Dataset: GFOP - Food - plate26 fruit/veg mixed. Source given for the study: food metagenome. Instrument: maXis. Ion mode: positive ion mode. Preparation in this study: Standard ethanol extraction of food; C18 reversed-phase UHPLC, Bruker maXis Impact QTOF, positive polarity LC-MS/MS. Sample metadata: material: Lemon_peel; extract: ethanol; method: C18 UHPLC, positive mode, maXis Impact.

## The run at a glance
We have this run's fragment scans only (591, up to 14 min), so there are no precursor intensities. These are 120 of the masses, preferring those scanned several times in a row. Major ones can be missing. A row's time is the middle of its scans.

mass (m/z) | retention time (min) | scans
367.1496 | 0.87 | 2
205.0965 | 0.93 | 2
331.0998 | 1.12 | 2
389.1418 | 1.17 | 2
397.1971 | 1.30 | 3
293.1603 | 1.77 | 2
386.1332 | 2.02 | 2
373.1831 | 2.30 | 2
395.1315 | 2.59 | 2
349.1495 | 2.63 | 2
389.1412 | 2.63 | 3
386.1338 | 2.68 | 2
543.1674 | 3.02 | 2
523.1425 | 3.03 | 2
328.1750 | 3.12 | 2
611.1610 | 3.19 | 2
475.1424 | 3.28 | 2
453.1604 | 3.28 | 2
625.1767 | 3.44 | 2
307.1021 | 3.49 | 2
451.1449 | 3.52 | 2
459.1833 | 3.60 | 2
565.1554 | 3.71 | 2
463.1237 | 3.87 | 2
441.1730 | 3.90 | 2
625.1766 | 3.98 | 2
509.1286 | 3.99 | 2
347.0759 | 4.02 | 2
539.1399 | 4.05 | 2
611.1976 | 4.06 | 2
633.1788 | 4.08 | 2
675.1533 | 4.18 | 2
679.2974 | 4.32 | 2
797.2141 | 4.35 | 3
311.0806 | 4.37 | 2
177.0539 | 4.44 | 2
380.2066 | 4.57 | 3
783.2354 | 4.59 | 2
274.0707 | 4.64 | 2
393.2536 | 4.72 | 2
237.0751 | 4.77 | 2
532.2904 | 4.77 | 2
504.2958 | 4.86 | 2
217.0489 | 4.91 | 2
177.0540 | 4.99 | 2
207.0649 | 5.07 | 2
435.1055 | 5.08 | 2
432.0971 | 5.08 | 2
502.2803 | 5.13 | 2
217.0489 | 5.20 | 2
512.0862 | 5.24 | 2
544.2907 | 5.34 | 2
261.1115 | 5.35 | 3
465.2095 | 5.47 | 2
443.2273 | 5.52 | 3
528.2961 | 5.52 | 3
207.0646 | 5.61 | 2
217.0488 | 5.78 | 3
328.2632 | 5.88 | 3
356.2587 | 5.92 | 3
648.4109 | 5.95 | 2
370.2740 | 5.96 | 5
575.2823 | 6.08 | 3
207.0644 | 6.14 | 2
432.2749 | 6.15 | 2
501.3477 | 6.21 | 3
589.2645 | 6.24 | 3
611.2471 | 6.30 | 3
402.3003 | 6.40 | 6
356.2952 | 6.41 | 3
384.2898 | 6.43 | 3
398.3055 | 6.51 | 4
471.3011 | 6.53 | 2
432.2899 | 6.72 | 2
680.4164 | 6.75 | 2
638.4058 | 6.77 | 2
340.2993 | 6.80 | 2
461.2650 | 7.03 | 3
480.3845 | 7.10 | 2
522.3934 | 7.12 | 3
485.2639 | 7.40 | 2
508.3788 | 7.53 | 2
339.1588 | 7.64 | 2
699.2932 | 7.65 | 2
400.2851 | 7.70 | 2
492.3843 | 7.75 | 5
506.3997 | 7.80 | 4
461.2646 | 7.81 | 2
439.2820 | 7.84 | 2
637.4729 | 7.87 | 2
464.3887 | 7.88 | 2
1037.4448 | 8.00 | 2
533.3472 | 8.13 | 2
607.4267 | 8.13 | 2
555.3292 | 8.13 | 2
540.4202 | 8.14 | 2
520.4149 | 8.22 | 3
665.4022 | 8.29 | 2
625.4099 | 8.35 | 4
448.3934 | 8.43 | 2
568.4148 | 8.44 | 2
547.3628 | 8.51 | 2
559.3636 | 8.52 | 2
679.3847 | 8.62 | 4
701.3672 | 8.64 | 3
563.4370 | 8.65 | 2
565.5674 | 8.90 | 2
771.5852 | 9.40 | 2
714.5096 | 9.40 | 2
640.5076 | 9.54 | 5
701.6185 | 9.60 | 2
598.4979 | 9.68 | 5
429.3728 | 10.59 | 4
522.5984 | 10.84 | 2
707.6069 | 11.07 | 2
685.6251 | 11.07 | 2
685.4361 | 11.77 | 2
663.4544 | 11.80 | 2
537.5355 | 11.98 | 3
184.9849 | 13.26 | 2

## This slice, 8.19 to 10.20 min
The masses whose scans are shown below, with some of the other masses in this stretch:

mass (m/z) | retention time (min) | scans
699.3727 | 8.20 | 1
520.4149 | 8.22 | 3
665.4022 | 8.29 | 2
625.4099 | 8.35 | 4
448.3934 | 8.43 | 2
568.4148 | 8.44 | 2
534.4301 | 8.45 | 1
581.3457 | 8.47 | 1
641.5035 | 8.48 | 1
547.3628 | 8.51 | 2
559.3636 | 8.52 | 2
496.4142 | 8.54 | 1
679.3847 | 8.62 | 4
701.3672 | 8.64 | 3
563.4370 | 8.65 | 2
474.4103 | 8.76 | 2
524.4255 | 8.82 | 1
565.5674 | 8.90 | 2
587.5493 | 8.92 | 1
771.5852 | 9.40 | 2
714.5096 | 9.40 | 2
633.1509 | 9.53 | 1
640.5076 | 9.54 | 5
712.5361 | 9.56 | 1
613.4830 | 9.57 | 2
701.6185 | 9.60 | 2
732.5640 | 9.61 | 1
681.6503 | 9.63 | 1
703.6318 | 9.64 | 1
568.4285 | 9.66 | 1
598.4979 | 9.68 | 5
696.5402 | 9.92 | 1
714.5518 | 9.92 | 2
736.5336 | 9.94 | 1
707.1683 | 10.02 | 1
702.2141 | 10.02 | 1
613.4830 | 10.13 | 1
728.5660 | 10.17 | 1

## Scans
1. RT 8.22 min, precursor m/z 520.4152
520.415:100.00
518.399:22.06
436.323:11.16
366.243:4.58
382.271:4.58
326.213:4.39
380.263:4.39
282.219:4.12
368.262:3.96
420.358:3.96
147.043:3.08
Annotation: Ranked ion formulas (unconfirmed): C35H54NO2+, score 0.84. If C35H54NO2+: peaks explained: 436.323 C29H42NO2+, 420.358 C30H46N+, 382.271 C25H36NO2+, 366.243 C24H32NO2+, 326.213 C21H28NO2+, 282.219 C20H28N+, 147.043 C9H7O2+. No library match.

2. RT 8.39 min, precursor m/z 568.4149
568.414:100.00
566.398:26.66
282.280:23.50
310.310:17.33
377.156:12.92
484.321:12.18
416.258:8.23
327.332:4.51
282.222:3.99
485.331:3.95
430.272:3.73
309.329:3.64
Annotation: Ranked ion formulas (unconfirmed): C39H54NO2+, score 0.57. If right, neutral C39H53NO2, [M+H]+. If C39H54NO2+: peaks explained: 484.321 C33H42NO2+, 430.272 C29H36NO2+, 416.258 C28H34NO2+, 310.310 C20H40NO+, 282.280 C18H36NO+, 282.222 C20H28N+. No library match.

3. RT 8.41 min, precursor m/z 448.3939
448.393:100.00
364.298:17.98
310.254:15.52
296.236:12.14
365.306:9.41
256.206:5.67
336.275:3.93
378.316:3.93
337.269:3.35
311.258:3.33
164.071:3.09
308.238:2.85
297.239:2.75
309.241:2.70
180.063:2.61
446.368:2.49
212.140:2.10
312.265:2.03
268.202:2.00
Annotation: Ranked ion formulas (unconfirmed): C32H50N+, score 0.78. If C32H50N+: assigned ions: 378.316 C27H40N+, 364.298 C26H38N+, 310.254 C22H32N+, 308.238 C22H30N+, 296.236 C21H30N+, 256.206 C18H26N+. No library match.

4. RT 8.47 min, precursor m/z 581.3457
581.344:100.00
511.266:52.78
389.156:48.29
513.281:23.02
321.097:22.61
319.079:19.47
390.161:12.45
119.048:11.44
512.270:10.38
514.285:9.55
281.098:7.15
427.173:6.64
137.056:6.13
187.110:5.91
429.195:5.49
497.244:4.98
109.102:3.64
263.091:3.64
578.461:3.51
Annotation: Mass differences fit C5H8 to 513.281. Low-mass fragments fit 109.102 C8H13+. Ranked ion formulas (unconfirmed): C33H50NaO7+, score 0.12. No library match.

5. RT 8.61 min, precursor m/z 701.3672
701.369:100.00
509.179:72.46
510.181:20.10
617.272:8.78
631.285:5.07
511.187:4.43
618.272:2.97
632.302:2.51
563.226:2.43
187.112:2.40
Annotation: Ranked ion formulas (unconfirmed): C47H46FN4O+, score 0.37. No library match.

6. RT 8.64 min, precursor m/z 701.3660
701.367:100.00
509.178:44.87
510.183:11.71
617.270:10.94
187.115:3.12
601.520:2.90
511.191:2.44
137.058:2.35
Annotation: Ranked ion formulas (unconfirmed): C41H48F3N4O3+, score 0.51; C44H47F2N4O2+, score 0.45. If right, neutral C41H47F3N4O3, [M+H]+. If C41H48F3N4O3+: assigned ions: 617.270 C35H36F3N4O3+, 509.178 C27H24F3N4O3+, 187.115 C5H14F3N4+, 137.058 C8H9O2+. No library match.

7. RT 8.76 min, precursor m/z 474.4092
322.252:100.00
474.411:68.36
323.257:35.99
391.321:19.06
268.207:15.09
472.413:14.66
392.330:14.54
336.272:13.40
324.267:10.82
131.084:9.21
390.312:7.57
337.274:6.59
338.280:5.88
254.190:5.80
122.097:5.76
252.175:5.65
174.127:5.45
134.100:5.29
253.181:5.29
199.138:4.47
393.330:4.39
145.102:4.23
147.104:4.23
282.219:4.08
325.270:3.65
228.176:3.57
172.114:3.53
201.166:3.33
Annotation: Ranked ion formulas (unconfirmed): C34H52N+, score 0.74. If C34H52N+: assigned ions: 392.330 C28H42N+, 390.312 C28H40N+, 338.280 C24H36N+, 324.267 C23H34N+, 322.252 C23H32N+, 282.219 C20H28N+, 268.207 C19H26N+, 254.190 C18H24N+, 252.175 C18H22N+, 174.127 C12H16N+, 131.084 C10H11+, 122.097 C8H12N+. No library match.

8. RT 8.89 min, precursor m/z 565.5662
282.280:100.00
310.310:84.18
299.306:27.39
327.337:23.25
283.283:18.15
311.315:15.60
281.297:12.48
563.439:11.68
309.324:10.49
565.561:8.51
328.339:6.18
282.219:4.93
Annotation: Ion C36H73N2O2+, likely [M+H]+ of C36H72N2O2; structure open. Estimated probability 0.99.
Peak assignments: 282.280: C18H36NO+ | 299.306: C18H39N2O+ | 309.324: C20H41N2+ | 310.310: C20H40NO+ | 327.337: C20H43N2O+ | 565.561: C36H73N2O2+ precursor
Chance of each structure for C36H72N2O2 [M+H]+: N-[2-(hexadecanoylamino)ethyl]octadecanamide, CCCCCCCCCCCCCCCCCC(=O)NCCNC(=O)CCCCCCCCCCCCCCC: 0.52 | other: 0.48

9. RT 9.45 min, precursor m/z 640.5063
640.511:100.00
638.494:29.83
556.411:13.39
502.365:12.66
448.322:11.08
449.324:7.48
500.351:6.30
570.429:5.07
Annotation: Ranked ion formulas (unconfirmed): C44H66NO2+, score 0.28. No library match.

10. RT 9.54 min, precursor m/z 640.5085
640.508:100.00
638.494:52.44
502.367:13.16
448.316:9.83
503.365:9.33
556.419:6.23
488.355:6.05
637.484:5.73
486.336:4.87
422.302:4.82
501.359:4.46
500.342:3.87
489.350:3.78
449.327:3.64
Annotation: Ranked ion formulas (unconfirmed): C44H66NO2+, score 0.40. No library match.

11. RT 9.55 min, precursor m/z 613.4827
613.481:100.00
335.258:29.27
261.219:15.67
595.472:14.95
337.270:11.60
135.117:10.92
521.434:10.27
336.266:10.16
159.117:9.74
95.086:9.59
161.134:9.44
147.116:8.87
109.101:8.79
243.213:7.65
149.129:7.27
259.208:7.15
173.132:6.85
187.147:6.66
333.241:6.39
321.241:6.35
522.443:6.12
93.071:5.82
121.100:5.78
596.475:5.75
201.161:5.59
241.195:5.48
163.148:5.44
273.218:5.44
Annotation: Ion C39H65O5+, likely [M+H]+ of C39H64O5; structure open. Estimated probability 0.95.
Peak assignments: 95.086: C7H11+ | 109.101: C8H13+ | 121.100: C9H13+ | 135.117: C10H15+ | 147.116: C11H15+ | 159.117: C12H15+ | 163.148: C12H19+ | 173.132: C13H17+ | 187.147: C14H19+ | 241.195: C18H25+ | 261.219: C18H29O+ | 273.218: C19H29O+ | 321.241: C20H33O3+ | 333.241: C21H33O3+ | 335.258: C21H35O3+ | 521.434: C36H57O2+ (C3H8O3 lost) | 595.472: C39H63O4+ (H2O lost) | 613.481: C39H65O5+ precursor

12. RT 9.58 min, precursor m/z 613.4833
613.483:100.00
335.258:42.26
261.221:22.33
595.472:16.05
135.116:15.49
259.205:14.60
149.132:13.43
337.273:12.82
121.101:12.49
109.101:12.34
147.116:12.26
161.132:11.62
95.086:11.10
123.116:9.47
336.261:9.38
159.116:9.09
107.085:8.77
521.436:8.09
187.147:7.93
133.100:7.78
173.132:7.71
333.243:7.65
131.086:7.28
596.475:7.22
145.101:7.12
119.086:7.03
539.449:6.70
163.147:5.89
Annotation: Ion C39H65O5+, likely [M+H]+ of C39H64O5; structure open. Estimated probability 0.95.
Peak assignments: 95.086: C7H11+ | 107.085: C8H11+ | 109.101: C8H13+ | 119.086: C9H11+ | 121.101: C9H13+ | 123.116: C9H15+ | 131.086: C10H11+ | 133.100: C10H13+ | 135.116: C10H15+ | 145.101: C11H13+ | 147.116: C11H15+ | 149.132: C11H17+ | 159.116: C12H15+ | 161.132: C12H17+ | 163.147: C12H19+ | 173.132: C13H17+ | 187.147: C14H19+ | 259.205: C18H27O+ | 261.221: C18H29O+ | 333.243: C21H33O3+ | 335.258: C21H35O3+ | 337.273: C21H37O3+ | 521.436: C36H57O2+ (C3H8O3 lost) | 595.472: C39H63O4+ (H2O lost) | 613.483: C39H65O5+ precursor

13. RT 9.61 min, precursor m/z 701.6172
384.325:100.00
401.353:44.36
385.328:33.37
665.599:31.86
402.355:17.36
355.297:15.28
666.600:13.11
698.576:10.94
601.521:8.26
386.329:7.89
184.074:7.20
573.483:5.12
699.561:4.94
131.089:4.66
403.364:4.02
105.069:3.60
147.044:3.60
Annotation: Tentative composition C44H81N2O4+. Estimated probability 0.67.
Peak assignments: 384.325: C26H42NO+ | 401.353: C26H45N2O+ | 573.483: C37H65O4+ | 665.599: C44H77N2O2+ (2 H2O lost)
Chance of each structure for C44H80N2O4 [M+H]+: CCCCCCC(O)CCCCCCCCCCC(=O)NCc1cccc(CNC(=O)CCCCCCCCCCC(O)CCCCCC)c1: 0.28 | CCCCCCC(O)CCCCCCCCCCC(=O)NCc1ccc(CNC(=O)CCCCCCCCCCC(O)CCCCCC)cc1: 0.17 | CCCCCCCC(O)CCCCCCCCCC(=O)NCc1cccc(CNC(=O)CCCCCCCCCC(O)CCCCCCC)c1: 0.03 | other: 0.52

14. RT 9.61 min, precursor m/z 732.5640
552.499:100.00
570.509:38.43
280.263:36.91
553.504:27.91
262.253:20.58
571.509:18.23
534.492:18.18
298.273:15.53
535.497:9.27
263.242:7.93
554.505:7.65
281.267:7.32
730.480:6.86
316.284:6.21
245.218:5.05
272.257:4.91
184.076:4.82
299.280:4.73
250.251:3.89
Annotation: Ion C40H78NO10+, likely [M+H]+ of C40H77NO10; structure open. Estimated probability 0.99.
Peak assignments: 184.076: C12H10NO+ | 262.253: C18H32N+ | 272.257: C16H34NO2+ | 280.263: C18H34NO+ | 298.273: C18H36NO2+ | 316.284: C18H38NO3+ | 552.499: C34H66NO4+ | 570.509: C34H68NO5+ | 571.509: C38H67O3+

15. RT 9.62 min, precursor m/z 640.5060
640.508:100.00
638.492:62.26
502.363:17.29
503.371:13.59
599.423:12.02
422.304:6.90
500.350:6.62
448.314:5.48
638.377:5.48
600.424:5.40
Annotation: Ranked ion formulas (unconfirmed): C44H66NO2+, score 0.24. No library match.

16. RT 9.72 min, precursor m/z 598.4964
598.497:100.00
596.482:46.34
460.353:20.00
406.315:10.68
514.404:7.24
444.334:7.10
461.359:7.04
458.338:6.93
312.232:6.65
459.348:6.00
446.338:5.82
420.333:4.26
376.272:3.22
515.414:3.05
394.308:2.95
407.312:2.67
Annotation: Ranked ion formulas (unconfirmed): C35H69NO4P+, score 0.11. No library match.

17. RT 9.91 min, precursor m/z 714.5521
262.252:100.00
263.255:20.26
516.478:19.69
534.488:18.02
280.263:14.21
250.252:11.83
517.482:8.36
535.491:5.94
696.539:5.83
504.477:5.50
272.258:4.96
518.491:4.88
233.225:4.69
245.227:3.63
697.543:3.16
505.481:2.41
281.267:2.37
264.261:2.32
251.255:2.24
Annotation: Tentatively the lipid HexCer 34:2;O3 (C40H75NO9, [M+H]+). Estimated probability 0.53.
Peak assignments: 233.225: C17H29+ | 250.252: C17H32N+ | 262.252: C18H32N+ | 272.258: C16H34NO2+ | 280.263: C18H34NO+ | 504.477: C33H62NO2+ | 516.478: C34H62NO2+ | 518.491: C34H64NO2+ | 534.488: C34H64NO3+ | 696.539: C40H74NO8+ (H2O lost)

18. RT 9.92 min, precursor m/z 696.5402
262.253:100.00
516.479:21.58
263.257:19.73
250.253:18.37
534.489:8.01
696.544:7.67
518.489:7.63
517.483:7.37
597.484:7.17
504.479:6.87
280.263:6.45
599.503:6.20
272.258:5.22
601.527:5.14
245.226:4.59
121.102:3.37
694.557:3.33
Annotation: Comes out with scan 17, and together they fit one molecule, C40H75NO9, as [M+H]+ there and [M+H-H2O]+ here. That would make the ion C40H74NO8+.
Peak assignments: 245.226: C18H29+ | 250.253: C17H32N+ | 262.253: C18H32N+ | 272.258: C16H34NO2+ | 280.263: C18H34NO+ | 504.479: C33H62NO2+ | 516.479: C34H62NO2+ | 518.489: C34H64NO2+ | 534.489: C34H64NO3+ | 597.484: C39H65O4+ | 599.503: C39H67O4+ | 696.544: C40H74NO8+ precursor

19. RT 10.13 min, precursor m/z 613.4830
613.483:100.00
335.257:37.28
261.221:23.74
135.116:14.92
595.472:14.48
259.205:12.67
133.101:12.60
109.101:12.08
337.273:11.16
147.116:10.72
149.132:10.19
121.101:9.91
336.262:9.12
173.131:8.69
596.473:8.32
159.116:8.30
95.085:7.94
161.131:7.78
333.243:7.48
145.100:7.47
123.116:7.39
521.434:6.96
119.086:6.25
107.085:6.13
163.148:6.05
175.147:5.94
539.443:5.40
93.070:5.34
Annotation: Ion C39H65O5+, likely [M+H]+ of C39H64O5; structure open. Estimated probability 0.95. Likely class: Glycerolipids.
Peak assignments: 93.070: C7H9+ | 95.085: C7H11+ | 107.085: C8H11+ | 109.101: C8H13+ | 119.086: C9H11+ | 121.101: C9H13+ | 123.116: C9H15+ | 133.101: C10H13+ | 135.116: C10H15+ | 145.100: C11H13+ | 147.116: C11H15+ | 149.132: C11H17+ | 159.116: C12H15+ | 161.131: C12H17+ | 163.148: C12H19+ | 173.131: C13H17+ | 175.147: C13H19+ | 259.205: C18H27O+ | 261.221: C18H29O+ | 333.243: C21H33O3+ | 335.257: C21H35O3+ | 337.273: C21H37O3+ | 521.434: C36H57O2+ (C3H8O3 lost) | 539.443: C36H59O3+ (C3H6O2 lost) | 595.472: C39H63O4+ (H2O lost) | 613.483: C39H65O5+ precursor

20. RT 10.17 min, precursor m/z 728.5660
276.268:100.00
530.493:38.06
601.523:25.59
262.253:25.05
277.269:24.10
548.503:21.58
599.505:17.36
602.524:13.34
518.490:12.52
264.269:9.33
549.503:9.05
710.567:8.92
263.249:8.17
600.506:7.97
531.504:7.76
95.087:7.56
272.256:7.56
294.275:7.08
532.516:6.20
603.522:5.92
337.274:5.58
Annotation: Ion C41H78NO9+, likely [M+H]+ of C41H77NO9; structure open. Estimated probability 0.94.
Peak assignments: 262.253: C18H32N+ | 264.269: C18H34N+ | 272.256: C16H34NO2+ | 276.268: C19H34N+ | 337.274: C21H37O3+ | 518.490: C34H64NO2+ | 530.493: C35H64NO2+ | 548.503: C35H66NO3+ | 549.503: C39H65O+ | 599.505: C39H67O4+

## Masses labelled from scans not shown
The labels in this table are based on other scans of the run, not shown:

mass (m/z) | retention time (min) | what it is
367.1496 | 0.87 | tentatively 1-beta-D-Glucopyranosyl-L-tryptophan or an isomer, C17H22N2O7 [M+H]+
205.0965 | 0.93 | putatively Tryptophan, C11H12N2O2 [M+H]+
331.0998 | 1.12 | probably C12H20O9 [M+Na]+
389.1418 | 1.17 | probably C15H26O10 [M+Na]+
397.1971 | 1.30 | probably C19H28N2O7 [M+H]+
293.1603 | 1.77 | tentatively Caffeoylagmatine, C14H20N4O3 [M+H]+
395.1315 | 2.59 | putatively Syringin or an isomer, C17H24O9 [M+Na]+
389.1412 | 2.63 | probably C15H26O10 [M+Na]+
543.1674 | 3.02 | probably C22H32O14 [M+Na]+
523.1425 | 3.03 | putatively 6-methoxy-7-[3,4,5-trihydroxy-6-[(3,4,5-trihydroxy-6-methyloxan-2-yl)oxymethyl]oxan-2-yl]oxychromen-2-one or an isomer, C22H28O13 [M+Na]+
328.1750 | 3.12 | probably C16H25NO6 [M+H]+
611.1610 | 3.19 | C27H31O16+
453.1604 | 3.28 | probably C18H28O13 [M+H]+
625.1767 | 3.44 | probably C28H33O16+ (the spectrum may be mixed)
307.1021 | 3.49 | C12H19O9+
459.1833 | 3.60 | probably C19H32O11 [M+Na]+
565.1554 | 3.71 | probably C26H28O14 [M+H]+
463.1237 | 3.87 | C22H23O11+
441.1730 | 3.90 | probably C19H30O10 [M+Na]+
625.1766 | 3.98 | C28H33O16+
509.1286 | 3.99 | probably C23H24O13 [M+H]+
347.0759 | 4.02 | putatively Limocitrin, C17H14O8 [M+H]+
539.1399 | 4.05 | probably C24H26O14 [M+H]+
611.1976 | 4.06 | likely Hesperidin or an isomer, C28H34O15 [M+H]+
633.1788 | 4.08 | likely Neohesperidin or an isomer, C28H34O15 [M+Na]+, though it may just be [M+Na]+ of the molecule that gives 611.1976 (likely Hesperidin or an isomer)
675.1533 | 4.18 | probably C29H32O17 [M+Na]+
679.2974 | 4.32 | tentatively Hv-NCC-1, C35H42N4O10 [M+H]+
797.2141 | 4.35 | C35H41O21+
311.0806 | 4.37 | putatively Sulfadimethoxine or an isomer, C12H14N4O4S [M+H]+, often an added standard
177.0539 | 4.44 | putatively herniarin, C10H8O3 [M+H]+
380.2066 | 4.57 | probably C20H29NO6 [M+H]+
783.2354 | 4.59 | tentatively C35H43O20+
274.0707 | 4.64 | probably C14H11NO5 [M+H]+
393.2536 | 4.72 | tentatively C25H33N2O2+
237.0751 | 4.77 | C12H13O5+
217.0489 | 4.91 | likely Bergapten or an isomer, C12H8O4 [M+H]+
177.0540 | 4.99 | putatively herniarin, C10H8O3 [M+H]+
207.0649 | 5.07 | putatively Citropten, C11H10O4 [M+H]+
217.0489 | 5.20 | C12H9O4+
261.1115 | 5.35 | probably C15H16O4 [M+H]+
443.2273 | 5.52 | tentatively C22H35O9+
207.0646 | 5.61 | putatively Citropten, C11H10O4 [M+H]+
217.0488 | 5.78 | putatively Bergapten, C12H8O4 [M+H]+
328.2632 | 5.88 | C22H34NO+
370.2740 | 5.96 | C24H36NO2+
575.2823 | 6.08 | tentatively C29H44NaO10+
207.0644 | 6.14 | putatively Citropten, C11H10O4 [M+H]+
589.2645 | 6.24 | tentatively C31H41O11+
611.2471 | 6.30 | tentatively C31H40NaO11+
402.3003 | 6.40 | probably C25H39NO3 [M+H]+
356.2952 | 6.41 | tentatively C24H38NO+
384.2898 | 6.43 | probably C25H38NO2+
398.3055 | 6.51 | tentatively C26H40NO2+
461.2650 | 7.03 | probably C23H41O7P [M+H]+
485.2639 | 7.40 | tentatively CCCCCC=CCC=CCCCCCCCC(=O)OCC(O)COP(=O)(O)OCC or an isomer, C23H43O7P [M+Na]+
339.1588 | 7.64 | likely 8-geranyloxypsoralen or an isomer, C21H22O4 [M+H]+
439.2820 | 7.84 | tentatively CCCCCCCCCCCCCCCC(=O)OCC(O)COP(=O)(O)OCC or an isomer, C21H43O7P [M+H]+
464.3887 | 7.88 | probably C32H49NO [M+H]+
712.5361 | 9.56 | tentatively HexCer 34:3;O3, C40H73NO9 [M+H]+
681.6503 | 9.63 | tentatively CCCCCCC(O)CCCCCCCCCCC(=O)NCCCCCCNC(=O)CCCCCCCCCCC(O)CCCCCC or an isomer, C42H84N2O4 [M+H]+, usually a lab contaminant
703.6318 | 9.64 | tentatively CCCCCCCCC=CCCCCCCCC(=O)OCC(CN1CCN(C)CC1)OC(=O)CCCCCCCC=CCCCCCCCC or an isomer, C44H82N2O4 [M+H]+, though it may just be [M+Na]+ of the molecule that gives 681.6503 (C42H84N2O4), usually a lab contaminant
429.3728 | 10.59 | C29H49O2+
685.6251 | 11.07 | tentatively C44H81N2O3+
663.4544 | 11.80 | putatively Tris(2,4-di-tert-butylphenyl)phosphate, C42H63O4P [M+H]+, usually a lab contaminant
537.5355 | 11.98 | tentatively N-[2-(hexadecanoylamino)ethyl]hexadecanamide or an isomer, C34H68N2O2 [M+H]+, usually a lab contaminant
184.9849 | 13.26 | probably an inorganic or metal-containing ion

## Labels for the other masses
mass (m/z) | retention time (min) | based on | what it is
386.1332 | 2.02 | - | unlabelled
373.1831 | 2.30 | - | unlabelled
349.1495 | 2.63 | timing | probably [M+H-H2O]+ of the molecule that gives 389.1412 (C15H26O10)
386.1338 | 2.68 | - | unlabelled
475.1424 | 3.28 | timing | probably [M+Na]+ of the molecule that gives 453.1604 (C18H28O13)
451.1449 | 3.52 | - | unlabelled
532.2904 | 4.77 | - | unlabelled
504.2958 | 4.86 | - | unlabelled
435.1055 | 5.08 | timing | probably [2M+Na]+ of the molecule that gives 207.0649 (putatively Citropten)
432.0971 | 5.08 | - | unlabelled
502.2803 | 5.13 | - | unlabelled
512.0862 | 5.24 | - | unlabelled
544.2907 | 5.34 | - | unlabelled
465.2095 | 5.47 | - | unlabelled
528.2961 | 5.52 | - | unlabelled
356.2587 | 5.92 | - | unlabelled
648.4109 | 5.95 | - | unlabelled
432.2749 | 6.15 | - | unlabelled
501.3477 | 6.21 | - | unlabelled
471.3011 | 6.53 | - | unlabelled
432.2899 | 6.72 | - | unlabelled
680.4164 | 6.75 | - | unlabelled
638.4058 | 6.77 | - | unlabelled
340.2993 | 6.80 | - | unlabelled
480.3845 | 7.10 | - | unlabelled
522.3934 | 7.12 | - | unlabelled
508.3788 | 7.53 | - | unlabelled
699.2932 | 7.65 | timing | probably [2M+Na]+ of the molecule that gives 339.1588 (likely 8-geranyloxypsoralen or an isomer)
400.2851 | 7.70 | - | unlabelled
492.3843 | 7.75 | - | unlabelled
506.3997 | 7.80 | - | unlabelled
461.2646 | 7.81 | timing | probably [M+Na]+ of the molecule that gives 439.2820 (tentatively CCCCCCCCCCCCCCCC(=O)OCC(O)COP(=O)(O)OCC or an isomer)
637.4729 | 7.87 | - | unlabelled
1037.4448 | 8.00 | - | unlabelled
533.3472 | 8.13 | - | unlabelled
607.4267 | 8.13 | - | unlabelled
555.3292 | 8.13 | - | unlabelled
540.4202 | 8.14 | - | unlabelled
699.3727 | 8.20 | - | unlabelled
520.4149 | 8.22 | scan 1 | unlabelled
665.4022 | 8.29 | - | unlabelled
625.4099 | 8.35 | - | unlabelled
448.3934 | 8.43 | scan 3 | unlabelled
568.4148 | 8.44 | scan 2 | unlabelled
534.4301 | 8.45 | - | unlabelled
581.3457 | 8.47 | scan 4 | unlabelled
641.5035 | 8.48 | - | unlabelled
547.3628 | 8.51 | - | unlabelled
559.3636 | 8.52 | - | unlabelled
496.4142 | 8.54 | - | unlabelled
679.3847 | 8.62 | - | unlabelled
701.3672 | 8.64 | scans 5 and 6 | unlabelled
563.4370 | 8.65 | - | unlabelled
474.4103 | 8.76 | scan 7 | unlabelled
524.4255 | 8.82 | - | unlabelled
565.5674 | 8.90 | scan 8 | probably C36H72N2O2 [M+H]+
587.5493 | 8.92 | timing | probably [M+Na]+ of the molecule that gives 565.5674 (C36H72N2O2)
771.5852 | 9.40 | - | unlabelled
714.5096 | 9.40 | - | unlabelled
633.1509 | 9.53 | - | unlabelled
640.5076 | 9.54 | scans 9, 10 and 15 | unlabelled
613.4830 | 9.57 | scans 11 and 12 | probably C39H64O5 [M+H]+
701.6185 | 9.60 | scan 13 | tentatively C44H81N2O4+
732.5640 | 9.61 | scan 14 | probably C40H77NO10 [M+H]+
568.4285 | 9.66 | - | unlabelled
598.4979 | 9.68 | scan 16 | unlabelled
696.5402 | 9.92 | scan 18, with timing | probably [M+H-H2O]+ of the molecule that gives 714.5518 (tentatively HexCer 34:2;O3)
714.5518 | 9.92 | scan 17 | tentatively HexCer 34:2;O3, C40H75NO9 [M+H]+
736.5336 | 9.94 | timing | probably [M+Na]+ of the molecule that gives 714.5518 (tentatively HexCer 34:2;O3)
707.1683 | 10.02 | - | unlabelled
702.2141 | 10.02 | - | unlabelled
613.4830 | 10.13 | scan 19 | probably C39H64O5 [M+H]+
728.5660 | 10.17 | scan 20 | probably C41H77NO9 [M+H]+
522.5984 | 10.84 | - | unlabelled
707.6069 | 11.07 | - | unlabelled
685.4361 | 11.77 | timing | probably [M+Na]+ of the molecule that gives 663.4544 (putatively Tris(2,4-di-tert-butylphenyl)phosphate), usually a lab contaminant

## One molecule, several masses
- At 2.63 min, 2 masses probably come from one molecule, C15H26O10: 389.1412 [M+Na]+ and 349.1495 [M+H-H2O]+.
- At 3.28 min, 2 masses probably come from one molecule, C18H28O13: 453.1604 [M+H]+ and 475.1424 [M+Na]+.
- At 5.07 min, 2 masses probably come from one molecule, putatively Citropten (C11H10O4): 207.0649 [M+H]+ and 435.1055 [2M+Na]+.
- At 7.64 min, 2 masses probably come from one molecule, likely 8-geranyloxypsoralen or an isomer (C21H22O4): 339.1588 [M+H]+ and 699.2932 [2M+Na]+.
- At 7.84 min, 2 masses probably come from one molecule, tentatively CCCCCCCCCCCCCCCC(=O)OCC(O)COP(=O)(O)OCC or an isomer (C21H43O7P): 439.2820 [M+H]+ and 461.2646 [M+Na]+.
- At 8.90 min, 2 masses probably come from one molecule, C36H72N2O2: 565.5674 [M+H]+ and 587.5493 [M+Na]+.
- At 9.92 min, 3 masses probably come from one molecule, tentatively HexCer 34:2;O3 (C40H75NO9): 714.5518 [M+H]+, 736.5336 [M+Na]+ and 696.5402 [M+H-H2O]+.
- At 11.80 min, 2 masses probably come from one molecule, putatively Tris(2,4-di-tert-butylphenyl)phosphate (C42H63O4P), usually a lab contaminant: 663.4544 [M+H]+ and 685.4361 [M+Na]+.